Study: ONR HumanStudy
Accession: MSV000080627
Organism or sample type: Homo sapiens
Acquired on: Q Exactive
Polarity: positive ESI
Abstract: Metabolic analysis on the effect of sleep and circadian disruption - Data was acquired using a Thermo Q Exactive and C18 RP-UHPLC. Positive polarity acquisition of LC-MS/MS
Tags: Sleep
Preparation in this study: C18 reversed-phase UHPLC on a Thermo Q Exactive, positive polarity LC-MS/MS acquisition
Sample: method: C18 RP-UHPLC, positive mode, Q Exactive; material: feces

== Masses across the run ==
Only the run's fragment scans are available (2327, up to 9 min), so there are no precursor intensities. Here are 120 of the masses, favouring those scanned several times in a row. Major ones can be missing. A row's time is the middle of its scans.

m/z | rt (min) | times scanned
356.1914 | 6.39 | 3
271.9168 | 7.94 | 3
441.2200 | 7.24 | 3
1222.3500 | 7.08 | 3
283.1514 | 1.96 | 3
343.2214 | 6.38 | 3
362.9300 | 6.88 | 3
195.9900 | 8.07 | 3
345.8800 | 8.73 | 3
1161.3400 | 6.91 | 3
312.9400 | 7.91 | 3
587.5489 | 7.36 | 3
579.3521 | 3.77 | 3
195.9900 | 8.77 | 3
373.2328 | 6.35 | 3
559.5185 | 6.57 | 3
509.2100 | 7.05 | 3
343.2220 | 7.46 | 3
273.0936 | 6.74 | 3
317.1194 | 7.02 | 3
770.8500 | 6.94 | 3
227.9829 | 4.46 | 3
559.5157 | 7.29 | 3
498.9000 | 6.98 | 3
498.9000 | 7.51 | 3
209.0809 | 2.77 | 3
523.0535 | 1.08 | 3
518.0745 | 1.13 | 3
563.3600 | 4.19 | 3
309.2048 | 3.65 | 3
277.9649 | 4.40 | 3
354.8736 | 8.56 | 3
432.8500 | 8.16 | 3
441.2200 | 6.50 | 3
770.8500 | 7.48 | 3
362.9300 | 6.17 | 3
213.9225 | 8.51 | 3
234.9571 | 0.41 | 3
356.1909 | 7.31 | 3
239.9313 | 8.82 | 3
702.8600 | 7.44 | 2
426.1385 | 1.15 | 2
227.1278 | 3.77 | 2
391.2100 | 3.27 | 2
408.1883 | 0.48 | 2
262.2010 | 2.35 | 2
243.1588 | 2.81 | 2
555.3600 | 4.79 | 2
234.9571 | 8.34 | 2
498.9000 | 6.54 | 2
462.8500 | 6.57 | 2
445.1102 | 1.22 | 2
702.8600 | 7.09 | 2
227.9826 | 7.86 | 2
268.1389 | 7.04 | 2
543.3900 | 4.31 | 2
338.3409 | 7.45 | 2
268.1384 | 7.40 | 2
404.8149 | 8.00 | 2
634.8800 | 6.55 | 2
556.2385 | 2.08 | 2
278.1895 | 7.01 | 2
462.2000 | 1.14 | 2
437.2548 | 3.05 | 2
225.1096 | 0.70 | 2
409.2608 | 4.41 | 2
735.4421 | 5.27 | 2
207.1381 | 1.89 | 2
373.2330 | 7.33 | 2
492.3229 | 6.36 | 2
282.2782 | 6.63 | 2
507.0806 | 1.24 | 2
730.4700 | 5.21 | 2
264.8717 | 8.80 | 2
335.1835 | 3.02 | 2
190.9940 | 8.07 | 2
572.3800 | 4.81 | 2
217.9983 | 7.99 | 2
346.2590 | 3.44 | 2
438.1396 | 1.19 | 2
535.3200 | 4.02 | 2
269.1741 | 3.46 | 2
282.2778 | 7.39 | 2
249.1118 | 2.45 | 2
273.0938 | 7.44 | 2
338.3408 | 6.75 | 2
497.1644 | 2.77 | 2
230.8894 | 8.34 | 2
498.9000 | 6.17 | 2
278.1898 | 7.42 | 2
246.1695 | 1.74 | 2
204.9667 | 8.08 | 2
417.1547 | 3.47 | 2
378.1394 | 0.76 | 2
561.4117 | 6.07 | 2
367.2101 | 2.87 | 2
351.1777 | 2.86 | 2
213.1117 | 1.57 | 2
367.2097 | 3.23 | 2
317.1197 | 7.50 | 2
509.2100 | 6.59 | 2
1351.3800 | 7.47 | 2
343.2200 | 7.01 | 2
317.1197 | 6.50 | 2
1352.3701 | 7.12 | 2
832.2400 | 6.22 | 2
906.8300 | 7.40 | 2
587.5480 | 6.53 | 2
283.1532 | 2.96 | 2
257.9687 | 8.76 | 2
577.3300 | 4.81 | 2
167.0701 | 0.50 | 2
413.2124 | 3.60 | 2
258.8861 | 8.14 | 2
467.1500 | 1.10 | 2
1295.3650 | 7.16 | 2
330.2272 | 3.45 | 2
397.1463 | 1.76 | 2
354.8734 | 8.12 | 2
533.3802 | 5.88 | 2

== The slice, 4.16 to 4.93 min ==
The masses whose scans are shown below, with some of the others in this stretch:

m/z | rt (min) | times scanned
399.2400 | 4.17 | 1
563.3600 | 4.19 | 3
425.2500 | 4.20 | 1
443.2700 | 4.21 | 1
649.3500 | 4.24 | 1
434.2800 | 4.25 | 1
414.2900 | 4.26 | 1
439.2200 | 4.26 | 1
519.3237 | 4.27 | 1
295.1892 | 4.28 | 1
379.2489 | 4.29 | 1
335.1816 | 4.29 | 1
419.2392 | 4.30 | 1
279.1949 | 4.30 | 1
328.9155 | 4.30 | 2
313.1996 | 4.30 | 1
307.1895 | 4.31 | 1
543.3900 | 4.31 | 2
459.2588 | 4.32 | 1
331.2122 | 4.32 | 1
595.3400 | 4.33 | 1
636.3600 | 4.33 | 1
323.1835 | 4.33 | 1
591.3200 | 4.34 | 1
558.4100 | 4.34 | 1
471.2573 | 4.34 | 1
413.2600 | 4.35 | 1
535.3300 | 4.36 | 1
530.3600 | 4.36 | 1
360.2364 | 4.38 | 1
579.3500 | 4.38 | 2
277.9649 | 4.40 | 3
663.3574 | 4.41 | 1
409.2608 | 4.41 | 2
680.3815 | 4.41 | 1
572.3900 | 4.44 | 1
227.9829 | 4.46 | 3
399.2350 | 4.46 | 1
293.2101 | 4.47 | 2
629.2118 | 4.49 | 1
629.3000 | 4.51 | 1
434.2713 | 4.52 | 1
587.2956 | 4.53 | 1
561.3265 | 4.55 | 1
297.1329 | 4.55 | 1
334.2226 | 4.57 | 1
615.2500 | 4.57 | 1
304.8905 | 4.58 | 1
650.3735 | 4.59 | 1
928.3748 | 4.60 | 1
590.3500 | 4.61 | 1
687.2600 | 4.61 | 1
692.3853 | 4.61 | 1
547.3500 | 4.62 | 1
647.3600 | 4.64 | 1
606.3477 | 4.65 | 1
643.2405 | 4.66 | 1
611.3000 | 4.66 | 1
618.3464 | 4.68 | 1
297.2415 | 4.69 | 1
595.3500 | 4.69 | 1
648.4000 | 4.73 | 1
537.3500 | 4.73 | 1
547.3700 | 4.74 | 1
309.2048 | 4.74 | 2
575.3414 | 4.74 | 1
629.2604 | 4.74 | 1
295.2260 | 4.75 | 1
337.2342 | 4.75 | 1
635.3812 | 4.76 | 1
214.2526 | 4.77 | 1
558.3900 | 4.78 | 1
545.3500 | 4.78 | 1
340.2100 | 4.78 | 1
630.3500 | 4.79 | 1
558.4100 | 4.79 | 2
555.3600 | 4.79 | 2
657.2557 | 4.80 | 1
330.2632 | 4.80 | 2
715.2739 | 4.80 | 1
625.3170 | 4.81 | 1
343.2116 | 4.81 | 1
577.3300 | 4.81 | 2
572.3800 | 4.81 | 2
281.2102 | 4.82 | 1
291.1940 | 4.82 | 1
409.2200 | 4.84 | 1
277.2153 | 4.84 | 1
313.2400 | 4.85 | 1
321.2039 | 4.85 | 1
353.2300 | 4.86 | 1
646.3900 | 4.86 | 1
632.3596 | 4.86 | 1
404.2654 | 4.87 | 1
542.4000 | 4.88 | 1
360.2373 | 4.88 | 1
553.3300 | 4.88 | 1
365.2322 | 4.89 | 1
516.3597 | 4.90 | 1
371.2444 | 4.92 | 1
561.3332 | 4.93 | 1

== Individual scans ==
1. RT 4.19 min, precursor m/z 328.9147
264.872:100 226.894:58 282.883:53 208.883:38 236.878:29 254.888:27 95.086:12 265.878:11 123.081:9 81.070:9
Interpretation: Reads as inorganic or metal-containing ion.

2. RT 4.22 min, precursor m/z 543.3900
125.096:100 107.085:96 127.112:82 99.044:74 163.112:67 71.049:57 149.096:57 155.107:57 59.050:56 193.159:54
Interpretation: Best ion formula, uncertain: C30H55O8+.
Peak assignments:
- 59.050 C3H7O+
- 71.049 C4H7O+
- 99.044 C5H7O2+
- 107.085 C8H11+
- 127.112 C8H15O+
- 149.096 C10H13O+
- 155.107 C9H15O2+
- 163.112 C11H15O+
- 193.159 C13H21O+
Structure candidates for C30H54O8 [M+H]+, most likely first:
- CC(C)(O)C1CCC(C)(C2CCC(C)(C(O)CCC(O)C3(C)CCC(C4(C)CCC(C(C)(C)O)O4)O3)O2)O1 (0.07)
- CC(C)(O)C1CCC(C)(C(O)CCC(C)(O)C2CCC3OC(C4(C)CCC(C(C)(C)O)O4)CCC3(C)O2)O1 (in silico) (0.07)
- not listed (0.86)

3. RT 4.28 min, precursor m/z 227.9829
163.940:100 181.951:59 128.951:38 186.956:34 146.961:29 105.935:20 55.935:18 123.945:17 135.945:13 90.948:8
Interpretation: Reads as inorganic or metal-containing ion.

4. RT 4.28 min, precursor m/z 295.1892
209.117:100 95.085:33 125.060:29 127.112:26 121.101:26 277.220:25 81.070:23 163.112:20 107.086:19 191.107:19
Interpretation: Ion C17H27O4+, likely [M+H]+ of C17H26O4; structure open.
Peak assignments:
- 81.070 C6H9+
- 95.085 C7H11+
- 107.086 C8H11+
- 121.101 C9H13+
- 125.060 C7H9O2+
- 127.112 C8H15O+
- 163.112 C11H15O+
- 191.107 C12H15O2+
- 209.117 C12H17O3+ (C5H10O lost)

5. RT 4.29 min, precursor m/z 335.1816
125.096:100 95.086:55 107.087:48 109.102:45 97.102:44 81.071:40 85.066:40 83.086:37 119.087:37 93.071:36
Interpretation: Fragments with one fitting formula: 109.102 C8H13+, 107.087 C8H11+, 97.102 C7H13+, 95.086 C7H11+, 93.071 C7H9+, 83.086 C6H11+, 81.071 C6H9+. Candidate ion formulas, none certain: C14H27N2O7+ 0.13. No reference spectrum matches.

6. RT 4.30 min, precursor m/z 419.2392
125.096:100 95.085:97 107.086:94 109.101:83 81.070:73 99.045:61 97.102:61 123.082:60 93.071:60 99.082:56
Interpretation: Fragments with one fitting formula: 109.101 C8H13+, 107.086 C8H11+, 99.082 C6H11O+, 99.045 C5H7O2+, 97.102 C7H13+, 93.071 C7H9+, 81.070 C6H9+. Formula: undetermined. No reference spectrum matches. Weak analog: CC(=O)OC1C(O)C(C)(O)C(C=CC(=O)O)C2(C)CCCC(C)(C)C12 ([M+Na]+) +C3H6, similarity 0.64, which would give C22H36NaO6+.

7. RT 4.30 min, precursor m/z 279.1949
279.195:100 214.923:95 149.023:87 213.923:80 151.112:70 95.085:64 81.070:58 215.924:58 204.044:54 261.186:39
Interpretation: The ion is C17H27O3+.
Peak assignments:
- 81.070 C6H9+
- 95.085 C7H11+
- 151.112 C10H15O+
- 261.186 C17H25O2+ (H2O lost)
- 279.195 precursor

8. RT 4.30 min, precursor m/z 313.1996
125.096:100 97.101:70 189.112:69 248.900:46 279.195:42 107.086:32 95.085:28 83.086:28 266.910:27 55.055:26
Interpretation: Best ion formula, uncertain: C17H29O5+.
Peak assignments:
- 55.055 C4H7+
- 83.086 C6H11+
- 95.085 C7H11+
- 97.101 C7H13+
- 107.086 C8H11+
- 189.112 C9H17O4+

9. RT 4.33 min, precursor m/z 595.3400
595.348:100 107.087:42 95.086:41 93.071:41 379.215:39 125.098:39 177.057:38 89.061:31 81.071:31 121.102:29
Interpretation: Best ion formula, uncertain: C30H52NaO10+. Another ion of the same compound would help confirm this.
Peak assignments:
- 81.071 C6H9+
- 89.061 C4H9O2+
- 93.071 C7H9+
- 95.086 C7H11+
- 107.087 C8H11+
- 121.102 C9H13+
- 595.348 precursor

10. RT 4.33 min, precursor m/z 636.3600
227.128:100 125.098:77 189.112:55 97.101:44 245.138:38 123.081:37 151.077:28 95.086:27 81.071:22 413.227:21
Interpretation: Best ion formula, uncertain: C30H54NO13+.
Peak assignments:
- 81.071 C6H9+
- 95.086 C7H11+
- 97.101 C7H13+
- 189.112 C9H17O4+
- 227.128 C12H19O4+
- 245.138 C12H21O5+

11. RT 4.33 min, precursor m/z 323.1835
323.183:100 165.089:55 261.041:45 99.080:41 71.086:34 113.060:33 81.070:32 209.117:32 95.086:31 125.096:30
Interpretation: Fragments with one fitting formula: 95.086 C7H11+, 81.070 C6H9+, 71.086 C5H11+. Formula: undetermined. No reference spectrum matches.

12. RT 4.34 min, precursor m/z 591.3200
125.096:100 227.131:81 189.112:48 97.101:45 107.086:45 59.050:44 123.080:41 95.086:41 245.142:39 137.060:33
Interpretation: Fragments with one fitting formula: 107.086 C8H11+, 97.101 C7H13+, 95.086 C7H11+, 59.050 C3H7O+. Formula: undetermined. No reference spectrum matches.

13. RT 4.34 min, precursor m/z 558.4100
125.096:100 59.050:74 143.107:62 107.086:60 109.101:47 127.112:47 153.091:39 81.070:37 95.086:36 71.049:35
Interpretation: Fragments with one fitting formula: 109.101 C8H13+, 107.086 C8H11+, 95.086 C7H11+, 81.070 C6H9+, 59.050 C3H7O+. Formula: undetermined. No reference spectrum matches.

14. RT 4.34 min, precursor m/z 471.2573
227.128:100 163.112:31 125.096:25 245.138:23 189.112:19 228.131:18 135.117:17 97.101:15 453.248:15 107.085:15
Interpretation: Ion C24H39O9+, likely [M+H]+ of C24H38O9; structure open.
Peak assignments:
- 97.101 C7H13+
- 107.085 C8H11+
- 135.117 C10H15+
- 163.112 C11H15O+
- 189.112 C9H17O4+
- 227.128 C12H19O4+
- 245.138 C12H21O5+
- 453.248 C24H37O8+ (H2O lost)

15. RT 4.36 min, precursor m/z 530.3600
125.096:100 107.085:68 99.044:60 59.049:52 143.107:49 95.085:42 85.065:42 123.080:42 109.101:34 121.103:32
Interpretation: Fragments with one fitting formula: 121.103 C9H13+, 109.101 C8H13+, 107.085 C8H11+, 59.049 C3H7O+. Formula: undetermined. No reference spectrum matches.

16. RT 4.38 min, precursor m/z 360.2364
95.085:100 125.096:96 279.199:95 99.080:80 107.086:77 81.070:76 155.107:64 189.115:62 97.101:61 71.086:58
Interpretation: Best ion formula, uncertain: C18H34NO6+.
Peak assignments:
- 71.086 C5H11+
- 81.070 C6H9+
- 95.085 C7H11+
- 97.101 C7H13+
- 99.080 C6H11O+
- 107.086 C8H11+
- 155.107 C9H15O2+

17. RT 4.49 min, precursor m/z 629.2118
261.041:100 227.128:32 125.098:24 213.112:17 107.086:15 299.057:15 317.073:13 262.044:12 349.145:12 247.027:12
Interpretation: Fragments with one fitting formula: 107.086 C8H11+. Formula: undetermined. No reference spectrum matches.

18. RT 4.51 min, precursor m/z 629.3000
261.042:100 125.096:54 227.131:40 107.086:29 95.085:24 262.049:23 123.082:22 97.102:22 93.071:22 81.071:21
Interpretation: Fragments with one fitting formula: 107.086 C8H11+, 97.102 C7H13+, 95.085 C7H11+, 93.071 C7H9+, 81.071 C6H9+. Formula: undetermined. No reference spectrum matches.

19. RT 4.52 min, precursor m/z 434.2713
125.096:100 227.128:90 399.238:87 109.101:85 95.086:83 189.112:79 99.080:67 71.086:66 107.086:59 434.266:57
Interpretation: Neutral losses: H2O + NH3 to 399.238. Fragments with one fitting formula: 109.101 C8H13+, 107.086 C8H11+, 95.086 C7H11+, 71.086 C5H11+. Formula: undetermined. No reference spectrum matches.

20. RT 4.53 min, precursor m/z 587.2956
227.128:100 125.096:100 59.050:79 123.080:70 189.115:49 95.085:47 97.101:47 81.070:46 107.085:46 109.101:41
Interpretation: Fragments with one fitting formula: 109.101 C8H13+, 97.101 C7H13+, 95.085 C7H11+, 81.070 C6H9+, 59.050 C3H7O+. Formula: undetermined. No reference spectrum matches.

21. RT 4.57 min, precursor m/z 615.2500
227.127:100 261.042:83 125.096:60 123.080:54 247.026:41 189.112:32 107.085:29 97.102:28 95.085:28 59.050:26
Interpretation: Fragments with one fitting formula: 107.085 C8H11+, 97.102 C7H13+, 59.050 C3H7O+. Formula: undetermined. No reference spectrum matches.

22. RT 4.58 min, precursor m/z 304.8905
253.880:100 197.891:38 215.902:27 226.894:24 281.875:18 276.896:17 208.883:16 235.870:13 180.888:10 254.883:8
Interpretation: Reads as inorganic or metal-containing ion.

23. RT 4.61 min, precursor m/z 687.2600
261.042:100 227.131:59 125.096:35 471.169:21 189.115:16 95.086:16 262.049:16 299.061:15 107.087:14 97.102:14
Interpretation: Fragments with one fitting formula: 107.087 C8H11+, 97.102 C7H13+, 95.086 C7H11+. Formula: undetermined. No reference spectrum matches.

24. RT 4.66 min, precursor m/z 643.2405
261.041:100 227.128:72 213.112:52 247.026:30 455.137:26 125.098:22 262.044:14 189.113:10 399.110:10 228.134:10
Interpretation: Formula: undetermined. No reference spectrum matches.

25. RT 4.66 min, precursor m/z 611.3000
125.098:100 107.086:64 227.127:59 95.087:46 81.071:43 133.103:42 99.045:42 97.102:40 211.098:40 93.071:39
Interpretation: The ion is C29H48NaO12+. Class: Glycerolipids. Another ion of the same compound would help confirm this.
Peak assignments:
- 81.071 C6H9+
- 93.071 C7H9+
- 95.087 C7H11+
- 97.102 C7H13+
- 99.045 C5H7O2+
- 107.086 C8H11+
- 211.098 C11H15O4+

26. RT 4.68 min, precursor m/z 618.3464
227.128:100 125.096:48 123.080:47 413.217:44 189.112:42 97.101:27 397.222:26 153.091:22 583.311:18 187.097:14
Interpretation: Best ion formula, uncertain: C30H52NO12+. Another ion of the same compound would help confirm this.
Peak assignments:
- 97.101 C7H13+
- 153.091 C9H13O2+
- 187.097 C9H15O4+
- 189.112 C9H17O4+
- 227.128 C12H19O4+
- 397.222 C21H33O7+
- 413.217 C21H33O8+
- 583.311 C30H47O11+ (H2O + NH3 lost)

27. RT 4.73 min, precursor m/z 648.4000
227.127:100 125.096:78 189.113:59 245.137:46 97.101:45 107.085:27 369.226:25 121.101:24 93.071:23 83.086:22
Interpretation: Ion C32H58NO12+, likely [M+NH4]+ of C32H54O12; structure open.
Peak assignments:
- 83.086 C6H11+
- 93.071 C7H9+
- 97.101 C7H13+
- 107.085 C8H11+
- 121.101 C9H13+
- 189.113 C9H17O4+
- 227.127 C12H19O4+
- 245.137 C12H21O5+
- 369.226 C20H33O6+

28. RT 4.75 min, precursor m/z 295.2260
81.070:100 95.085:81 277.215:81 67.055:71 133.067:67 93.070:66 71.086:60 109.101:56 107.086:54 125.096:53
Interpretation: The ion is C18H31O3+.
Peak assignments:
- 67.055 C5H7+
- 71.086 C5H11+
- 81.070 C6H9+
- 93.070 C7H9+
- 95.085 C7H11+
- 107.086 C8H11+
- 109.101 C8H13+
- 277.215 C18H29O2+ (H2O lost)

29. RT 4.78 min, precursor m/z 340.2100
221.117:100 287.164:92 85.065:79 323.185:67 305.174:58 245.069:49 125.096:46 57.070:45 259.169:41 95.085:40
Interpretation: The ion is C18H30NO5+.
Peak assignments:
- 57.070 C4H9+
- 85.065 C5H9O+
- 95.085 C7H11+
- 221.117 C13H17O3+
- 259.169 C17H23O2+
- 287.164 C18H23O3+ (2 H2O + NH3 lost)
- 305.174 C18H25O4+ (H2O + NH3 lost)
- 323.185 C18H27O5+ (NH3 lost)

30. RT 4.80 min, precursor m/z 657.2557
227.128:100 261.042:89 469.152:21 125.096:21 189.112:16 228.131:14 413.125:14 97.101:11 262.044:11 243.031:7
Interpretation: Fragments with one fitting formula: 97.101 C7H13+. Formula: undetermined. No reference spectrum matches.

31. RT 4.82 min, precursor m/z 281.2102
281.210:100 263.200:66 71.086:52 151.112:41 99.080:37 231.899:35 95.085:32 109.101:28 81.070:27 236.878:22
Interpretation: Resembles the [M+H-H2O]+ spectrum of FA 18:3;O2 (m/z 293.2111); the precursor differs by -C. (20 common, 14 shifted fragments) Ion formula C17H29O3+. The formula is firmer than the structure.
Peak assignments:
- 71.086 C5H11+
- 81.070 C6H9+
- 95.085 C7H11+
- 99.080 C6H11O+
- 109.101 C8H13+
- 151.112 C10H15O+
- 263.200 C17H27O2+ (H2O lost)
- 281.210 precursor

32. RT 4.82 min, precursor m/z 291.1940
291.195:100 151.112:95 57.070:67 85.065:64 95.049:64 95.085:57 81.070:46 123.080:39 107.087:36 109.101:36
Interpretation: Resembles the [M+H-H2O]+ spectrum of FA 18:3;O2 (m/z 293.2111); the precursor differs by -H2. 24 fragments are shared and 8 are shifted. That gives C18H27O3+. The formula is firmer than the structure.
Peak assignments:
- 81.070 C6H9+
- 85.065 C5H9O+
- 95.049 C6H7O+
- 95.085 C7H11+
- 107.087 C8H11+
- 109.101 C8H13+
- 151.112 C10H15O+
- 291.195 precursor

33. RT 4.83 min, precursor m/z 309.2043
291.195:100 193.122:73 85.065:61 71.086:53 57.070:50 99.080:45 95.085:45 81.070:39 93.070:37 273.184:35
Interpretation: Best ion formula, uncertain: C18H29O4+.
Peak assignments:
- 57.070 C4H9+
- 71.086 C5H11+
- 81.070 C6H9+
- 85.065 C5H9O+
- 93.070 C7H9+
- 95.085 C7H11+
- 99.080 C6H11O+
- 193.122 C12H17O2+
- 273.184 C18H25O2+ (2 H2O lost)
- 291.195 C18H27O3+ (H2O lost)

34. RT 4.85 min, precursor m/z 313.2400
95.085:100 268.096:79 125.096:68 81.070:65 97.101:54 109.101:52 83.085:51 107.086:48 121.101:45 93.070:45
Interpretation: The ion is C18H33O4+.
Peak assignments:
- 81.070 C6H9+
- 83.085 C6H11+
- 93.070 C7H9+
- 95.085 C7H11+
- 97.101 C7H13+
- 107.086 C8H11+
- 109.101 C8H13+
- 121.101 C9H13+

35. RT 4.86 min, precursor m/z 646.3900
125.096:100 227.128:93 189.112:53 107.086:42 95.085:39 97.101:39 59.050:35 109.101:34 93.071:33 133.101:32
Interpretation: Fragments with one fitting formula: 133.101 C10H13+, 109.101 C8H13+, 107.086 C8H11+, 97.101 C7H13+, 93.071 C7H9+, 59.050 C3H7O+. Formula: undetermined. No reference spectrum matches.

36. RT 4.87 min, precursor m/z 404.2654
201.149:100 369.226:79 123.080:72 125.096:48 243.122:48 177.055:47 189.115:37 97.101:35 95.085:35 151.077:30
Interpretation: The ion is C20H38NO7+.
Peak assignments:
- 95.085 C7H11+
- 97.101 C7H13+
- 177.055 C10H9O3+
- 201.149 C11H21O3+
- 243.122 C12H19O5+
- 369.226 C20H33O6+ (H2O + NH3 lost)

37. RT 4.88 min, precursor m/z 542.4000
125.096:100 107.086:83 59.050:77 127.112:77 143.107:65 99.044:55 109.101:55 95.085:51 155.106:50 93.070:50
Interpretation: Best ion formula, uncertain: C30H56NO7+. This scan alone may not settle the call.
Peak assignments:
- 59.050 C3H7O+
- 93.070 C7H9+
- 95.085 C7H11+
- 99.044 C5H7O2+
- 107.086 C8H11+
- 109.101 C8H13+
- 127.112 C8H15O+
- 143.107 C8H15O2+
- 155.106 C9H15O2+
Structure candidates for C30H52O7 [M+NH4]+, most likely first:
- Pseudodehydrothyrsiferol, C=C(CCC(O)C1(C)CCC(C(C)(C)O)O1)C1CCC2OC(C3(C)CCC(C(C)(C)O)O3)CCC2(C)O1 (0.18)
- CC(CO)C1CCC(C)(C2CCC(C)(C3CCC(C4(C)CCC(C5(C)CCC(C(C)(C)O)O5)O4)O3)O2)O1 (0.04)
- not listed (0.78)

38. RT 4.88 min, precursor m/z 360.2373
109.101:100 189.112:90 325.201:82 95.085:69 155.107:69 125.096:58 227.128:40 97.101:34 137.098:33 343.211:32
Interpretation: Ion C18H34NO6+, likely [M+NH4]+ of C18H30O6; structure open.
Peak assignments:
- 95.085 C7H11+
- 97.101 C7H13+
- 109.101 C8H13+
- 155.107 C9H15O2+
- 189.112 C9H17O4+
- 227.128 C12H19O4+
- 325.201 C18H29O5+ (H2O + NH3 lost)
- 343.211 C18H31O6+ (NH3 lost)

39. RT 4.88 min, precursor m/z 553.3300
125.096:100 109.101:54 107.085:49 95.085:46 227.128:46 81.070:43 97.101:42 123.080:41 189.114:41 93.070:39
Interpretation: Fragments with one fitting formula: 109.101 C8H13+, 107.085 C8H11+, 97.101 C7H13+, 93.070 C7H9+, 81.070 C6H9+. Candidate ion formulas, none certain: C37H45O4+ 0.16. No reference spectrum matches.

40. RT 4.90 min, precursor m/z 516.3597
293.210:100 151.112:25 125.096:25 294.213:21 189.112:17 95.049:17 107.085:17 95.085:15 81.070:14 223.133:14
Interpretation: Fragments with one fitting formula: 107.085 C8H11+, 81.070 C6H9+. Formula: undetermined. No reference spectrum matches.

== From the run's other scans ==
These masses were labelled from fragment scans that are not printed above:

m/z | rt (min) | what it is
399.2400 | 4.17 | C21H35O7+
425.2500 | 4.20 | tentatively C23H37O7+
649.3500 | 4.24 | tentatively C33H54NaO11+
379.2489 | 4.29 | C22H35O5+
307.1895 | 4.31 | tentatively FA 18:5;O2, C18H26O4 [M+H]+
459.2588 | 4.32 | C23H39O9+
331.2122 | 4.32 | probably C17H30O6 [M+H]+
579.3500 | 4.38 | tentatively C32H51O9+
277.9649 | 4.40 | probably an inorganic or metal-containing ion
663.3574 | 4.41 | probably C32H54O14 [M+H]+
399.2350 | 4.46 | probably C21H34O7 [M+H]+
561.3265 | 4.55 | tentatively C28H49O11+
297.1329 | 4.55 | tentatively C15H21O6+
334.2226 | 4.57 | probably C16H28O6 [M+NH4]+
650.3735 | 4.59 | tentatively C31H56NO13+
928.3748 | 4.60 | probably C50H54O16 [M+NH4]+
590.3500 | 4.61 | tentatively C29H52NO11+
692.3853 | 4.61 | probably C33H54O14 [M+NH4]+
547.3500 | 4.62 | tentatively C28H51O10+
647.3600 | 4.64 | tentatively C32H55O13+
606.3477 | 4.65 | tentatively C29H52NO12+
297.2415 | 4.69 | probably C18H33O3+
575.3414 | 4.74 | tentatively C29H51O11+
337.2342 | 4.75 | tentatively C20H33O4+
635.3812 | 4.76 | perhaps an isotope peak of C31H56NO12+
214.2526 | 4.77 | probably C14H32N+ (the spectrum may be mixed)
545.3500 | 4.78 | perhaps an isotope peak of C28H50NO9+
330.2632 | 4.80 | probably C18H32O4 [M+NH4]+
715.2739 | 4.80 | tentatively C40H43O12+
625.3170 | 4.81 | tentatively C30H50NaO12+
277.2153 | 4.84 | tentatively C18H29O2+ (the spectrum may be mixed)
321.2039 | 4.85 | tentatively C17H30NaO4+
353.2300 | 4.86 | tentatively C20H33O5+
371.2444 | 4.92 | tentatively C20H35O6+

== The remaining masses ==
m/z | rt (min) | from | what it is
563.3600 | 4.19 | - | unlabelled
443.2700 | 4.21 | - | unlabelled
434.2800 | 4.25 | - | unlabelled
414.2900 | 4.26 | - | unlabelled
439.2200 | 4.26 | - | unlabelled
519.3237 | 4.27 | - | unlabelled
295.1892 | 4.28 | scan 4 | probably C17H26O4 [M+H]+
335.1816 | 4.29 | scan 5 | unlabelled
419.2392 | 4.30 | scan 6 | unlabelled
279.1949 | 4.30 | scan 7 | C17H27O3+
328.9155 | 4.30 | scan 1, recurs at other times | probably an inorganic or metal-containing ion (perhaps background, or a peak's tail)
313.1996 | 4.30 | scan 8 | tentatively C17H29O5+
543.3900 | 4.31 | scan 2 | tentatively C30H55O8+
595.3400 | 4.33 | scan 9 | tentatively C30H52NaO10+
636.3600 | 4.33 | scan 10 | tentatively C30H54NO13+
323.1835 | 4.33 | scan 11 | unlabelled
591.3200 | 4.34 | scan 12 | unlabelled
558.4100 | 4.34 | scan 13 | unlabelled
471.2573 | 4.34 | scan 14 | probably C24H38O9 [M+H]+
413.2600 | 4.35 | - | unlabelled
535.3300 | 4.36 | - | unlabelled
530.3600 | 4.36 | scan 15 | unlabelled
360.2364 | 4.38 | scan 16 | tentatively C18H34NO6+
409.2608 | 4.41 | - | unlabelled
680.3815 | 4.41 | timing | probably [M+NH4]+ of the molecule that gives 663.3574 (C32H54O14)
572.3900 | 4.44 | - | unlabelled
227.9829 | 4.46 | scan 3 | probably an inorganic or metal-containing ion
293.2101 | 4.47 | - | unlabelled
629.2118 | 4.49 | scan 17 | unlabelled
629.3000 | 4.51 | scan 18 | unlabelled
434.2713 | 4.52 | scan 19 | unlabelled
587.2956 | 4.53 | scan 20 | unlabelled
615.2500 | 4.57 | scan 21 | unlabelled
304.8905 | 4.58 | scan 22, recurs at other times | probably an inorganic or metal-containing ion (perhaps background, or a peak's tail)
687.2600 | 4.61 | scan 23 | unlabelled
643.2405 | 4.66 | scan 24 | unlabelled
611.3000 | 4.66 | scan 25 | probably C29H48NaO12+
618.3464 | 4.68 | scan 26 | tentatively C30H52NO12+
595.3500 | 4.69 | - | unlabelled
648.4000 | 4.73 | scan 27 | probably C32H54O12 [M+NH4]+
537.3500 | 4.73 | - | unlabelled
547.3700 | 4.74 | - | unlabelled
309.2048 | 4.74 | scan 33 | tentatively C18H29O4+
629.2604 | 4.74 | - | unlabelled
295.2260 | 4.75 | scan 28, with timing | probably [M+H-H2O]+ of the molecule that gives 330.2632 (C18H32O4)
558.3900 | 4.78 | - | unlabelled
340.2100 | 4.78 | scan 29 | C18H30NO5+
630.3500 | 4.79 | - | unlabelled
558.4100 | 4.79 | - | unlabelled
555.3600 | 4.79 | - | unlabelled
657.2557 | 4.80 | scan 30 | unlabelled
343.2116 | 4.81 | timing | probably [M+H]+ of the molecule that gives 360.2373 (C18H30O6)
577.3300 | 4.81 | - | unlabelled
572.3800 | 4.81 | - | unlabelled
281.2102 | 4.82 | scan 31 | C17H29O3+
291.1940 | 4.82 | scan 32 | C18H27O3+
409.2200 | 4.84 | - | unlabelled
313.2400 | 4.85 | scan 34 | C18H33O4+
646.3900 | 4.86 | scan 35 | unlabelled
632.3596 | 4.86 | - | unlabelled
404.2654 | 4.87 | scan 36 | C20H38NO7+
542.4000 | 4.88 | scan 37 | tentatively C30H56NO7+
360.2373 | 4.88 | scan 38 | probably C18H30O6 [M+NH4]+
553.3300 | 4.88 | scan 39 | unlabelled
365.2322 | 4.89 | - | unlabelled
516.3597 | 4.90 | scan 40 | unlabelled
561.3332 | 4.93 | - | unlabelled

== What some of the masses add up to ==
- At 4.41 min, 2 masses probably come from one molecule, C32H54O14: 663.3574 [M+H]+ and 680.3815 [M+NH4]+.
- At 4.80 min, 2 masses probably come from one molecule, C18H32O4: 330.2632 [M+NH4]+ and 295.2260 [M+H-H2O]+.
- At 4.88 min, 2 masses probably come from one molecule, C18H30O6: 360.2373 [M+NH4]+ and 343.2116 [M+H]+.